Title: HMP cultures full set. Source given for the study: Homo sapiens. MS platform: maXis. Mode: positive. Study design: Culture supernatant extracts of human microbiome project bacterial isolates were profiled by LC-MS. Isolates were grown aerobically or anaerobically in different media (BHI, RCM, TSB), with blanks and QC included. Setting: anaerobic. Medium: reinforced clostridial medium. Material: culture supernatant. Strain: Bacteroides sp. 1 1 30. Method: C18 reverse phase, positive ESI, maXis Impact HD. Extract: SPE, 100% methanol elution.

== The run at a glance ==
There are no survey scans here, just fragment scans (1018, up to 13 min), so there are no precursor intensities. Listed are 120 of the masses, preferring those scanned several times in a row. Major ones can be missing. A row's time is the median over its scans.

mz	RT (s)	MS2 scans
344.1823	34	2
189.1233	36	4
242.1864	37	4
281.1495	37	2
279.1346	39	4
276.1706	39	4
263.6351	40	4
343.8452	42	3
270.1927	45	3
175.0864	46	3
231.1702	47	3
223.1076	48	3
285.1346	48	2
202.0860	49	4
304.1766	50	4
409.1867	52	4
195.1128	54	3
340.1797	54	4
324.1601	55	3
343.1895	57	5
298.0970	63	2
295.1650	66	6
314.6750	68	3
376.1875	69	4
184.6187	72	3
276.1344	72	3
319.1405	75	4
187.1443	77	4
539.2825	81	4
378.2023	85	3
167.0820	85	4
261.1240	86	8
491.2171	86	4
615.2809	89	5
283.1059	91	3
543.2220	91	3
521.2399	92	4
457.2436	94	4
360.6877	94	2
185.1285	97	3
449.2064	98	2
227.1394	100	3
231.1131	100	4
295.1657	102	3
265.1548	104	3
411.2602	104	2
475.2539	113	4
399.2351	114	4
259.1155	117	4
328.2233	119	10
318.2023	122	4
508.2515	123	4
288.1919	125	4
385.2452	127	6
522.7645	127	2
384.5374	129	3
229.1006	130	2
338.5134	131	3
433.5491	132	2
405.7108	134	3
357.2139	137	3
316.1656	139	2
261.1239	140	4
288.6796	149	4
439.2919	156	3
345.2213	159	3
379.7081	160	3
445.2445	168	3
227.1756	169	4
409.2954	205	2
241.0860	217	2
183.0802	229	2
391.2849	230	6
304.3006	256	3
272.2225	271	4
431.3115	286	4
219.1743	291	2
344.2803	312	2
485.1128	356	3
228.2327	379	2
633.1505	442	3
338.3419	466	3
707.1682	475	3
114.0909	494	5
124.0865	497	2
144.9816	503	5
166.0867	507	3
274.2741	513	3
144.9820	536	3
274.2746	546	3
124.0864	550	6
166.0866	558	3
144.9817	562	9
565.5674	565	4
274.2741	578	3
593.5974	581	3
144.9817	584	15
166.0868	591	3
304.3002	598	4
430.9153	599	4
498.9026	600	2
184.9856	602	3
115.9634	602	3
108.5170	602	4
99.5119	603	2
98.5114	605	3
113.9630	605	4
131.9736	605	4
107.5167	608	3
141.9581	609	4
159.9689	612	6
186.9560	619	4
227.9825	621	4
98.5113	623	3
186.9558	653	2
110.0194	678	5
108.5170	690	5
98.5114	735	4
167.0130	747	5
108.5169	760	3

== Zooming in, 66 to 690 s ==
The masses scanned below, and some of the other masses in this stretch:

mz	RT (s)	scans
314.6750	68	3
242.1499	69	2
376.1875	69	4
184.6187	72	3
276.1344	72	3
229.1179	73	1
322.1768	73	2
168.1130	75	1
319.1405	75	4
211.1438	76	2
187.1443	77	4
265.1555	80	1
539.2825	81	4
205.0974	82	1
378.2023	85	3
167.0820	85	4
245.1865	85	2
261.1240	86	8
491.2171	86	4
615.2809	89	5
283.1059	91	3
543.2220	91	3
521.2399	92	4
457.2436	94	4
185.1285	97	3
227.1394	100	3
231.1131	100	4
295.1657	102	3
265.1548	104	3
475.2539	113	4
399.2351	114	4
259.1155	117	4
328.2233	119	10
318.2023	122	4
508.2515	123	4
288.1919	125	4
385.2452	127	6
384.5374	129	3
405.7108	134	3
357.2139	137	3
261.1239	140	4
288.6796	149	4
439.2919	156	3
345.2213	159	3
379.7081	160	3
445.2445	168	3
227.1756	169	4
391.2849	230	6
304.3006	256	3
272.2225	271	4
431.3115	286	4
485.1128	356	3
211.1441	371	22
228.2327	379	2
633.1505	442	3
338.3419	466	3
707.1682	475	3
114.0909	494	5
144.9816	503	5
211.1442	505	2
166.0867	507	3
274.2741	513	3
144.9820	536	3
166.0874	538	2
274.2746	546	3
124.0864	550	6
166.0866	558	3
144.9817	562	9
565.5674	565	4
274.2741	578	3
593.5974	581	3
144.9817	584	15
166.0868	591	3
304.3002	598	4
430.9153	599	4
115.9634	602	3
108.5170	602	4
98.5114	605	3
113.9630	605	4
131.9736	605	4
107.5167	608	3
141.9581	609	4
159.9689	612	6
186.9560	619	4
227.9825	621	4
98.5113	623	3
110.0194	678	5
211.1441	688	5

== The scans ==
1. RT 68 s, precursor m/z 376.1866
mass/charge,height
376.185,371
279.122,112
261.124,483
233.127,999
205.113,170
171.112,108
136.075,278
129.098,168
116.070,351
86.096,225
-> [M+H]+ of C19H25N3O5; a weak lead is Pro-Tyr-Pro, O=C(NC(Cc1ccc(O)cc1)C(=O)N1CCCC1C(=O)O)C1CCCN1 or something close to it. A better scan would help confirm this.
Peak formulas, by exact mass: m/z 86.096 C5H12N+; m/z 116.070 C5H10NO2+; m/z 136.075 C8H10NO+; m/z 171.112 C8H15N2O2+; m/z 233.127 C13H17N2O2+; m/z 279.122 C15H19O5+ (C4H7N3 lost); m/z 376.185 C19H26N3O5+ precursor

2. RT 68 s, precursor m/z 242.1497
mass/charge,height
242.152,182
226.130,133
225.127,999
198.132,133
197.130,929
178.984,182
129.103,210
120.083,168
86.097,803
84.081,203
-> Ion formula probably C11H20N3O3+.

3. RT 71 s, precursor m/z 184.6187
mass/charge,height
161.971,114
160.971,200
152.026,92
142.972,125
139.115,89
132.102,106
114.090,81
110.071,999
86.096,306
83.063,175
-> Not annotated.

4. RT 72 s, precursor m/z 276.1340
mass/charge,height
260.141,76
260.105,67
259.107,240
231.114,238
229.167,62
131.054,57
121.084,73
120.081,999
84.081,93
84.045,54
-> Likely formula C14H17N3O3 ([M+H]+, ion C14H18N3O3+). A better scan would help confirm this.
Peak formulas, by exact mass: m/z 84.081 C5H10N+; m/z 120.081 C8H10N+; m/z 259.107 C14H15N2O3+ (NH3 lost)

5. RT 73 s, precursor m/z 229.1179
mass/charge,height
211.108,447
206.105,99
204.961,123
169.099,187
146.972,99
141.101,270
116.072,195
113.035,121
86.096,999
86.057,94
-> Likely formula C10H16N2O4 ([M+H]+, ion C10H17N2O4+).
Candidates for C10H16N2O4 [M+H]+, with the chance of each: 0.10 CC(C)CC1NC(=O)C(CC(=O)O)NC1=O; 0.05 CC(C)CC1NC(=O)CNC(=O)COC1=O (in silico); 0.85 other
Peak formulas, by exact mass: m/z 86.096 C5H12N+; m/z 113.035 C4H5N2O2+; m/z 141.101 C7H13N2O+ (C3H4O3 lost); m/z 211.108 C10H15N2O3+ (H2O lost)

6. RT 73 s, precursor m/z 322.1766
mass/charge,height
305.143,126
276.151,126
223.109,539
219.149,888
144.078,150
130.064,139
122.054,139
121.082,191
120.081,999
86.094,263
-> Likely formula C16H23N3O4 ([M+H]+, ion C16H24N3O4+).
Candidates for C16H23N3O4 [M+H]+, with the chance of each: 0.14 Val-Phe-Gly, CC(C)C(N)C(=O)NC(Cc1ccccc1)C(=O)NCC(=O)O; 0.09 Phe-Val-Gly, CC(C)C(NC(=O)C(N)Cc1ccccc1)C(=O)NCC(=O)O; 0.03 CCCC(N)C(=O)NC(Cc1ccccc1)C(=O)NCC(=O)O (in silico); 0.74 other
Peak formulas, by exact mass: m/z 120.081 C8H10N+; m/z 130.064 C9H8N+; m/z 219.149 C13H19N2O+; m/z 223.109 C14H13N3+•

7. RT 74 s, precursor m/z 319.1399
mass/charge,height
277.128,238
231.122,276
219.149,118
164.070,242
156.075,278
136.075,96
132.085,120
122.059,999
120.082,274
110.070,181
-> Likely formula C15H18N4O4 ([M+H]+, ion C15H19N4O4+). A better scan would help confirm this.
Candidates for C15H18N4O4 [M+H]+, with the chance of each: 0.16 CC(=O)c1cccn1CCC(=O)NC(Cc1cnc[nH]1)C(=O)O (in silico); 0.84 other
Peak formulas, by exact mass: m/z 110.070 C5H8N3+; m/z 120.082 C8H10N+; m/z 122.059 C7H8NO+; m/z 136.075 C8H10NO+; m/z 156.075 C6H10N3O2+; m/z 164.070 C9H10NO2+; m/z 219.149 C13H19N2O+ (C2N2O3 lost); m/z 231.122 C12H15N4O+ (C3H4O3 lost); m/z 277.128 C13H17N4O3+ (C2H2O lost)

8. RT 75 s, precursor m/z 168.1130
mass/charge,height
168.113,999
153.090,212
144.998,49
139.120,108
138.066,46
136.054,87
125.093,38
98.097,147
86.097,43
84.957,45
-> Ion formula C8H14N3O+; adduct and structure open. A better scan would help confirm this.

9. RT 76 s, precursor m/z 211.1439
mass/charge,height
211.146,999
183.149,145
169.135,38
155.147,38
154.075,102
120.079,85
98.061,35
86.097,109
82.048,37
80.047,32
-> Losses from the precursor: CO to 183.149. Fragments with one fitting formula: 98.061 C5H8NO+, 86.097 C5H12N+.

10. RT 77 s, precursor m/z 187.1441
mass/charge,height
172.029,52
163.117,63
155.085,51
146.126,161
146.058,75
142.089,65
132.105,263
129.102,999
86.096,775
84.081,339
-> Likely formula C9H18N2O2 ([M+H]+, ion C9H19N2O2+). A better scan would help confirm this.
Peak formulas, by exact mass: m/z 84.081 C5H10N+; m/z 86.096 C5H12N+; m/z 129.102 C6H13N2O+ (C3H6O lost)

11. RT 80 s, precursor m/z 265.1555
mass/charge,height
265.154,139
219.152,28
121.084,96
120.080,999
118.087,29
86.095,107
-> Likely formula C14H20N2O3 ([M+H]+, ion C14H21N2O3+). A better scan would help confirm this.
Peak formulas, by exact mass: m/z 120.080 C8H10N+; m/z 265.154 C14H21N2O3+ precursor

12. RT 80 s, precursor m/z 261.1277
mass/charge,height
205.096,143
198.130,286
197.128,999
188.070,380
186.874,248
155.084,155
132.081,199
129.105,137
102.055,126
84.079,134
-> Ion formula probably C11H21N2O3S+. A better scan would help confirm this.

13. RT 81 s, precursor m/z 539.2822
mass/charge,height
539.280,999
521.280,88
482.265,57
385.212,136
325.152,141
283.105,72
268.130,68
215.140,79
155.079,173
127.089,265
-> Likely formula C24H38N6O8 ([M+H]+, ion C24H39N6O8+). A better scan would help confirm this.
Candidates for C24H38N6O8 [M+H]+, with the chance of each: 0.18 CC(C)C(NC(=O)C1CCCN1C(=O)CNC(=O)C1CC(O)CN1C(=O)C1CCCN1C(=O)CN)C(=O)O (in silico); 0.82 other
Peak formulas, by exact mass: m/z 155.079 C5H9N5O+•; m/z 215.140 C10H19N2O3+; m/z 385.212 C22H29N2O4+; m/z 539.280 C24H39N6O8+ precursor

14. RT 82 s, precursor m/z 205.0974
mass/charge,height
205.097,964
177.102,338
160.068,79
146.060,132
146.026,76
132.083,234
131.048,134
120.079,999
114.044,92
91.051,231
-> Ion formula C11H13N2O2+; adduct and structure open. A better scan would help confirm this.
Candidates for C11H12N2O2 [M+H]+, with the chance of each: 0.23 O=C1CNC(=O)C(Cc2ccccc2)N1; 0.77 other
Peak formulas, by exact mass: m/z 120.079 C8H10N+ (C3H3NO2 lost); m/z 131.048 C9H7O+ (C2H6N2O lost); m/z 146.060 C9H8NO+ (C2H5NO lost); m/z 177.102 C10H13N2O+ (CO lost); m/z 205.097 C11H13N2O2+ precursor

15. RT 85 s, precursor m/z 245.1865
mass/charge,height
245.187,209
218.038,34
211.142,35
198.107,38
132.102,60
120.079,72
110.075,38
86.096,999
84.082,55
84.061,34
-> Likely formula C12H24N2O3 ([M+H]+, ion C12H25N2O3+). A better scan would help confirm this.
Candidates for C12H24N2O3 [M+H]+, with the chance of each: 0.23 Leucylleucine, CC(C)CC(N)C(=O)NC(CC(C)C)C(=O)O; 0.05 H-Leu-Ile-OH, CCC(C)C(NC(=O)C(N)CC(C)C)C(=O)O; 0.72 other
Peak formulas, by exact mass: m/z 86.096 C5H12N+; m/z 120.079 C8H10N+; m/z 132.102 C6H14NO2+; m/z 245.187 C12H25N2O3+ precursor

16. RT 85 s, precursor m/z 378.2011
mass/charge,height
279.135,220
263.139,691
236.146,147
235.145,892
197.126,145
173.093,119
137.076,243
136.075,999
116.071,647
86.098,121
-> [M+H]+ of C19H27N3O5; a weak lead is Tyr-Val-Pro, CC(C)C(NC(=O)C(N)Cc1ccc(O)cc1)C(=O)N1CCCC1C(=O)O or something close to it.
Peak formulas, by exact mass: m/z 116.071 C5H10NO2+; m/z 136.075 C8H10NO+; m/z 173.093 C10H11N3+•; m/z 197.126 C10H17N2O2+; m/z 235.145 C13H19N2O2+; m/z 263.139 C14H19N2O3+; m/z 279.135 C17H17N3O+•

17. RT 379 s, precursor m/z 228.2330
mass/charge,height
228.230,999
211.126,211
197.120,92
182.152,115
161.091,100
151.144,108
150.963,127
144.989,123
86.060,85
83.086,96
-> Ion formula probably C14H30NO+. A better scan would help confirm this.

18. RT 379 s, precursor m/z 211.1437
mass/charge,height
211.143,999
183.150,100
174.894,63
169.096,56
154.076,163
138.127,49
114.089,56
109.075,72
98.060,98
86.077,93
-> Ion formula C11H19N2O2+; adduct and structure open.

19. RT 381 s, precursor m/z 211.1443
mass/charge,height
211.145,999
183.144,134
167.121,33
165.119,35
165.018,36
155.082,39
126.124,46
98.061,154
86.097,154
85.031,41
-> Ion formula C11H19N2O2+; adduct and structure open.

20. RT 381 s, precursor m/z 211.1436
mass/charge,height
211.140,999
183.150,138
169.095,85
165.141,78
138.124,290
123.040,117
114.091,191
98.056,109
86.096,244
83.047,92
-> Losses from the precursor: C3H6 to 169.095. Fragments with one fitting formula: 86.096 C5H12N+.

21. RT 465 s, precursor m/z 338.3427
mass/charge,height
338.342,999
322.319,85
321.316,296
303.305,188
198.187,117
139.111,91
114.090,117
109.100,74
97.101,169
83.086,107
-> Tentatively the lipid FA 22:1 amide (C22H43NO, [M+H]+).
Peak formulas, by exact mass: m/z 83.086 C6H11+; m/z 97.101 C7H13+; m/z 109.100 C8H13+; m/z 114.090 C6H12NO+; m/z 139.111 C9H15O+; m/z 303.305 C22H39+ (H2O + NH3 lost); m/z 321.316 C22H41O+ (NH3 lost); m/z 338.342 C22H44NO+ precursor

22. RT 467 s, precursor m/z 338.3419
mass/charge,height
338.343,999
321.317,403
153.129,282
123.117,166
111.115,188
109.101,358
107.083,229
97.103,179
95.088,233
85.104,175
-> Ion formula C22H44NO+; adduct and structure open. Some main peaks are unassigned, so the spectrum may be mixed.

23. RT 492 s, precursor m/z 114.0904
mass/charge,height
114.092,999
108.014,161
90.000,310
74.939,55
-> Ion formula probably C6H12NO+.

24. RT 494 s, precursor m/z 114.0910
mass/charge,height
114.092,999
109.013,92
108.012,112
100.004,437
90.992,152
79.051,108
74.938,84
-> Ion formula probably C6H12NO+. A better scan would help confirm this.

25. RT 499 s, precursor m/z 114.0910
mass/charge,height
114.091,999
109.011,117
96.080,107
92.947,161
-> Likely formula C6H11NO ([M+H]+, ion C6H12NO+).

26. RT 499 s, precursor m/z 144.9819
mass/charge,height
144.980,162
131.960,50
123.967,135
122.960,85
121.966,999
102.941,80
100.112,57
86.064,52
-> Reads as inorganic or metal-containing ion.

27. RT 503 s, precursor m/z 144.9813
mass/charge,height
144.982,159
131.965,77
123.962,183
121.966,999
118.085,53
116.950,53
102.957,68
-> Reads as inorganic or metal-containing ion.

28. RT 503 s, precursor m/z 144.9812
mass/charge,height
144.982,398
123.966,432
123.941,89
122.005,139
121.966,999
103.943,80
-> Ion formula probably C2H7ClO3P+. Some main peaks are unassigned, so the spectrum may be mixed.

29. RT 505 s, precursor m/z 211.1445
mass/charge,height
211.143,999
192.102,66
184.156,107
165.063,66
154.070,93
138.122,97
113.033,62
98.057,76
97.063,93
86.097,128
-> Ion formula probably C11H19N2O2+.

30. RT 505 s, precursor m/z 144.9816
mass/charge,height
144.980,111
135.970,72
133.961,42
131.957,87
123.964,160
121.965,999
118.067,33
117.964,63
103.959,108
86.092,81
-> Reads as inorganic or metal-containing ion.

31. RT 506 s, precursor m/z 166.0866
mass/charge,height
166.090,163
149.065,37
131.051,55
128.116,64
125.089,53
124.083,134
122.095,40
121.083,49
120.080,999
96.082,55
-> Likely formula C9H11NO2 ([M+H]+, ion C9H12NO2+).
Candidates, with the chance of each: 0.21 Phenylalanine, NC(Cc1ccccc1)C(=O)O as [M+H]+; 0.09 Cinnamic acid, O=C(O)C=Cc1ccccc1 as [M+NH4]+; 0.70 other
Peak formulas, by exact mass: m/z 120.080 C8H10N+ (CH2O2 lost); m/z 122.095 C8H12N+ (CO2 lost)

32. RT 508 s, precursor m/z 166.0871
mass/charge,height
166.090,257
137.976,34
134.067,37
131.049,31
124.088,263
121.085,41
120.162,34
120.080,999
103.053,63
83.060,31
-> Likely Phenylalanine, NC(Cc1ccccc1)C(=O)O (C9H11NO2, [M+H]+).
Candidates for C9H11NO2 [M+H]+, with the chance of each: 0.74 Phenylalanine, NC(Cc1ccccc1)C(=O)O; 0.26 other
Peak formulas, by exact mass: m/z 103.053 C8H7+ (CH5NO2 lost); m/z 120.080 C8H10N+ phenylalanine immonium

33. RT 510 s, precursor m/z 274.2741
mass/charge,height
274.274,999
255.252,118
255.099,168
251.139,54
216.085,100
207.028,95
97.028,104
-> Ion formula probably C16H36NO2+.

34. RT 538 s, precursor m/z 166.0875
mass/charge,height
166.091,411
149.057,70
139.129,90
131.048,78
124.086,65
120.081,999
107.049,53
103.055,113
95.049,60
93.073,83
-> Ion formula C9H12NO2+; adduct and structure open. Class: Carboxylic acids and derivatives.
Peak formulas, by exact mass: m/z 95.049 C6H7O+ (C3H5NO lost); m/z 103.055 C8H7+ (CH5NO2 lost); m/z 107.049 C7H7O+ (C2H5NO lost); m/z 120.081 C8H10N+ (CH2O2 lost); m/z 131.048 C9H7O+ (H2O + NH3 lost)

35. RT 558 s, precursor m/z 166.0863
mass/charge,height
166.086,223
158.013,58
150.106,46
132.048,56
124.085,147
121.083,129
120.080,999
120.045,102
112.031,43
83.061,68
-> Likely formula C9H11NO2 ([M+H]+, ion C9H12NO2+).
Candidates, with the chance of each: 0.22 Phenylalanine, NC(Cc1ccccc1)C(=O)O as [M+H]+; 0.07 Cinnamic acid, O=C(O)C=Cc1ccccc1 as [M+NH4]+; 0.71 other
Peak formulas, by exact mass: m/z 120.045 C7H6NO+ (C2H6O lost); m/z 120.080 C8H10N+ (CH2O2 lost); m/z 166.086 C9H12NO2+ precursor

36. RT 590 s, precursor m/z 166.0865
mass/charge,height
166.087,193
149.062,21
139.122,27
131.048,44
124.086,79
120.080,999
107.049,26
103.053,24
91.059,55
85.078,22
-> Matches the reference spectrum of Phenylalanine. Formula C9H11NO2, ion [M+H]+, structure NC(Cc1ccccc1)C(=O)O.
Peak formulas, by exact mass: m/z 103.053 C8H7+ (CH5NO2 lost); m/z 107.049 C7H7O+ (C2H5NO lost); m/z 120.080 C8H10N+ (CH2O2 lost); m/z 131.048 C9H7O+ (H2O + NH3 lost); m/z 166.087 C9H12NO2+ precursor

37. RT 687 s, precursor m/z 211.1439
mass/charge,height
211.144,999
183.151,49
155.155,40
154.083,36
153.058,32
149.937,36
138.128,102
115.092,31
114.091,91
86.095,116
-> [M+H]+ of C11H18N2O2: Cyclo(proline-leucine), CC(C)CC1NC(=O)C2CCCN2C1=O, or an isomer much like it.
Candidates for C11H18N2O2 [M+H]+, with the chance of each: 0.43 Cyclo(proline-leucine), CC(C)CC1NC(=O)C2CCCN2C1=O; 0.09 CCCCC1NC(=O)C2CCCN2C1=O; 0.48 other
Peak formulas, by exact mass: m/z 86.095 C5H12N+; m/z 114.091 C6H12NO+ (C5H7NO lost); m/z 138.128 C9H16N+ (C2H3NO2 lost); m/z 155.155 C9H19N2+ (C2O2 lost); m/z 211.144 C11H19N2O2+ precursor

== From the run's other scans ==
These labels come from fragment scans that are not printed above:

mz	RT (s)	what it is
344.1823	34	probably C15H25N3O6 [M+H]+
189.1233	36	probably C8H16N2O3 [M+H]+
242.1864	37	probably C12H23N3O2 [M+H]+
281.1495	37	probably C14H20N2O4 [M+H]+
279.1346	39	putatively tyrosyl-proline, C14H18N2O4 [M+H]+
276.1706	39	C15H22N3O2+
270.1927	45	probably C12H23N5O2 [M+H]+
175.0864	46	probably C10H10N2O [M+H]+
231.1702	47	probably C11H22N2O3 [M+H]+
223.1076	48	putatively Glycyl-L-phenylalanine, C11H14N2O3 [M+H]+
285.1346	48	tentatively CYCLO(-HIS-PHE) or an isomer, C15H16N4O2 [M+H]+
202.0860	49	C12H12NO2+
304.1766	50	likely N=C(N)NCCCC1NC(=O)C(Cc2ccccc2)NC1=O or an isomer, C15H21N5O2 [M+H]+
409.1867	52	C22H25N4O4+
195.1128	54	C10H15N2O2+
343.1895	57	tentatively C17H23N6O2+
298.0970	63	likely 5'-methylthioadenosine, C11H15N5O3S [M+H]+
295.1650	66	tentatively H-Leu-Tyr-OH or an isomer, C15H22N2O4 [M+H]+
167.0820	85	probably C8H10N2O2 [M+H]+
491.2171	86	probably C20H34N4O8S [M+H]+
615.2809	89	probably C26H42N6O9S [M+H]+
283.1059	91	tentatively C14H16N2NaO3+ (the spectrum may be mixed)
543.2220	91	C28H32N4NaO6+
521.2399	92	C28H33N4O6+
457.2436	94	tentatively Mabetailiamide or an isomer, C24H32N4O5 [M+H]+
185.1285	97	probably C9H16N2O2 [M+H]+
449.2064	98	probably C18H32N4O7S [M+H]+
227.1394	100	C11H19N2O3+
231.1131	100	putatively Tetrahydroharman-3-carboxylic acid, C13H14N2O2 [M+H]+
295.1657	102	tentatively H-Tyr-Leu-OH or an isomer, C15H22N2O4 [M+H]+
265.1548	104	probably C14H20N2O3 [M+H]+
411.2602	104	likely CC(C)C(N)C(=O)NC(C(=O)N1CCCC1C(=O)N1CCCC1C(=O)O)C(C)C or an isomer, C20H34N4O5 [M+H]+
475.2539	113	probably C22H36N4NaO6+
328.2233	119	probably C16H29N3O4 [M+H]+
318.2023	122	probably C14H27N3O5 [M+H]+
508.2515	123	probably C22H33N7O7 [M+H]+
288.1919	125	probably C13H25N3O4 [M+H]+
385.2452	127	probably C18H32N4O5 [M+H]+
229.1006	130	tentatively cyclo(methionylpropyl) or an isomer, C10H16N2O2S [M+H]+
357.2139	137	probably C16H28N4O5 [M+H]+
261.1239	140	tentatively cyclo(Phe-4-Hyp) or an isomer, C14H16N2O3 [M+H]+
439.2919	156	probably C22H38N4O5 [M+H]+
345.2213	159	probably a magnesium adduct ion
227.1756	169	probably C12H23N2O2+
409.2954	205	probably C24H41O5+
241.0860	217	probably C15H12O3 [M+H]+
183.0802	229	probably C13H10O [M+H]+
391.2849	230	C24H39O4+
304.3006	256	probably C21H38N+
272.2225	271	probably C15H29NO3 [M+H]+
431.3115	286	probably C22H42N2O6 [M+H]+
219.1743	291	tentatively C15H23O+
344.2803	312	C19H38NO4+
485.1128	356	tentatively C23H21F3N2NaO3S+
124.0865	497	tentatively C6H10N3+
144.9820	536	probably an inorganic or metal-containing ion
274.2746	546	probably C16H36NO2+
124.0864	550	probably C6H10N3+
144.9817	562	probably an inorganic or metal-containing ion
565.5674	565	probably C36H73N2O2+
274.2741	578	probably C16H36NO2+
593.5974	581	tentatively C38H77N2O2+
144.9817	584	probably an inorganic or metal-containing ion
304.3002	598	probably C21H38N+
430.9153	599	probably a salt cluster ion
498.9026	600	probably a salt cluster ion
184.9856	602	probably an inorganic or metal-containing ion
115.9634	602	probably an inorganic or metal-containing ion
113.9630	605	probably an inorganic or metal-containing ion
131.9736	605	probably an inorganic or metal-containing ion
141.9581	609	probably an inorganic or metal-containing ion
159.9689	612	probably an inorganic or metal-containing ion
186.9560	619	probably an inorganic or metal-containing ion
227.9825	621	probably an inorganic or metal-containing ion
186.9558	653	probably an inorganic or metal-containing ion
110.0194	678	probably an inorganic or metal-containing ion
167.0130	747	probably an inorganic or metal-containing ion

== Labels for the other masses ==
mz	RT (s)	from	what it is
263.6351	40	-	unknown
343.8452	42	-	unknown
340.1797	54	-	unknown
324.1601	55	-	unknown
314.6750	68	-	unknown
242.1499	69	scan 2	tentatively C11H20N3O3+
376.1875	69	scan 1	tentatively Pro-Tyr-Pro or an isomer, C19H25N3O5 [M+H]+
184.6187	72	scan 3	unknown
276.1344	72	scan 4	probably C14H17N3O3 [M+H]+
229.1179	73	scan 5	probably C10H16N2O4 [M+H]+
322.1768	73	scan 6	probably C16H23N3O4 [M+H]+
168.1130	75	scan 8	probably C8H14N3O+
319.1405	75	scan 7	probably C15H18N4O4 [M+H]+
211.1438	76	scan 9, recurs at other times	unknown (perhaps background, or a peak's tail)
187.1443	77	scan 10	probably C9H18N2O2 [M+H]+
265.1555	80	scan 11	probably C14H20N2O3 [M+H]+
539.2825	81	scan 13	probably C24H38N6O8 [M+H]+
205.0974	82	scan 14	probably C11H13N2O2+
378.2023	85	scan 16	tentatively Tyr-Val-Pro or an isomer, C19H27N3O5 [M+H]+
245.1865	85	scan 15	probably C12H24N2O3 [M+H]+
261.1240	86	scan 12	tentatively C11H21N2O3S+
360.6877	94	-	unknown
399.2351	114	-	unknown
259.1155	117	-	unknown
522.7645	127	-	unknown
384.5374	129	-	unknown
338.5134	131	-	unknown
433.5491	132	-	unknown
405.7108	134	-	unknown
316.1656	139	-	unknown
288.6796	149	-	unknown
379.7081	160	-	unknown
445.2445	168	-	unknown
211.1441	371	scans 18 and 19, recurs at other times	probably C11H19N2O2+ (perhaps background, or a peak's tail)
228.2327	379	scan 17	tentatively C14H30NO+
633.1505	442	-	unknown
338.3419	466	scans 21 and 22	tentatively FA 22:1 amide, C22H43NO [M+H]+, usually a lab contaminant
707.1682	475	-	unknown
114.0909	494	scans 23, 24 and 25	probably C6H11NO [M+H]+
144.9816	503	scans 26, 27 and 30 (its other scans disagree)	probably an inorganic or metal-containing ion
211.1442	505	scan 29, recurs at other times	tentatively C11H19N2O2+ (perhaps background, or a peak's tail)
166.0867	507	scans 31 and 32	likely Phenylalanine, C9H11NO2 [M+H]+
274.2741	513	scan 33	tentatively C16H36NO2+
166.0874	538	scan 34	C9H12NO2+
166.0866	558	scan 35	probably C9H11NO2 [M+H]+
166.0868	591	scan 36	putatively Phenylalanine, C9H11NO2 [M+H]+
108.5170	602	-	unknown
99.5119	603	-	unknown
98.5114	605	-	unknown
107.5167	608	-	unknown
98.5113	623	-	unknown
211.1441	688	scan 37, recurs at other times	Cyclo(proline-leucine) or an isomer, C11H18N2O2 [M+H]+ (perhaps background, or a peak's tail)
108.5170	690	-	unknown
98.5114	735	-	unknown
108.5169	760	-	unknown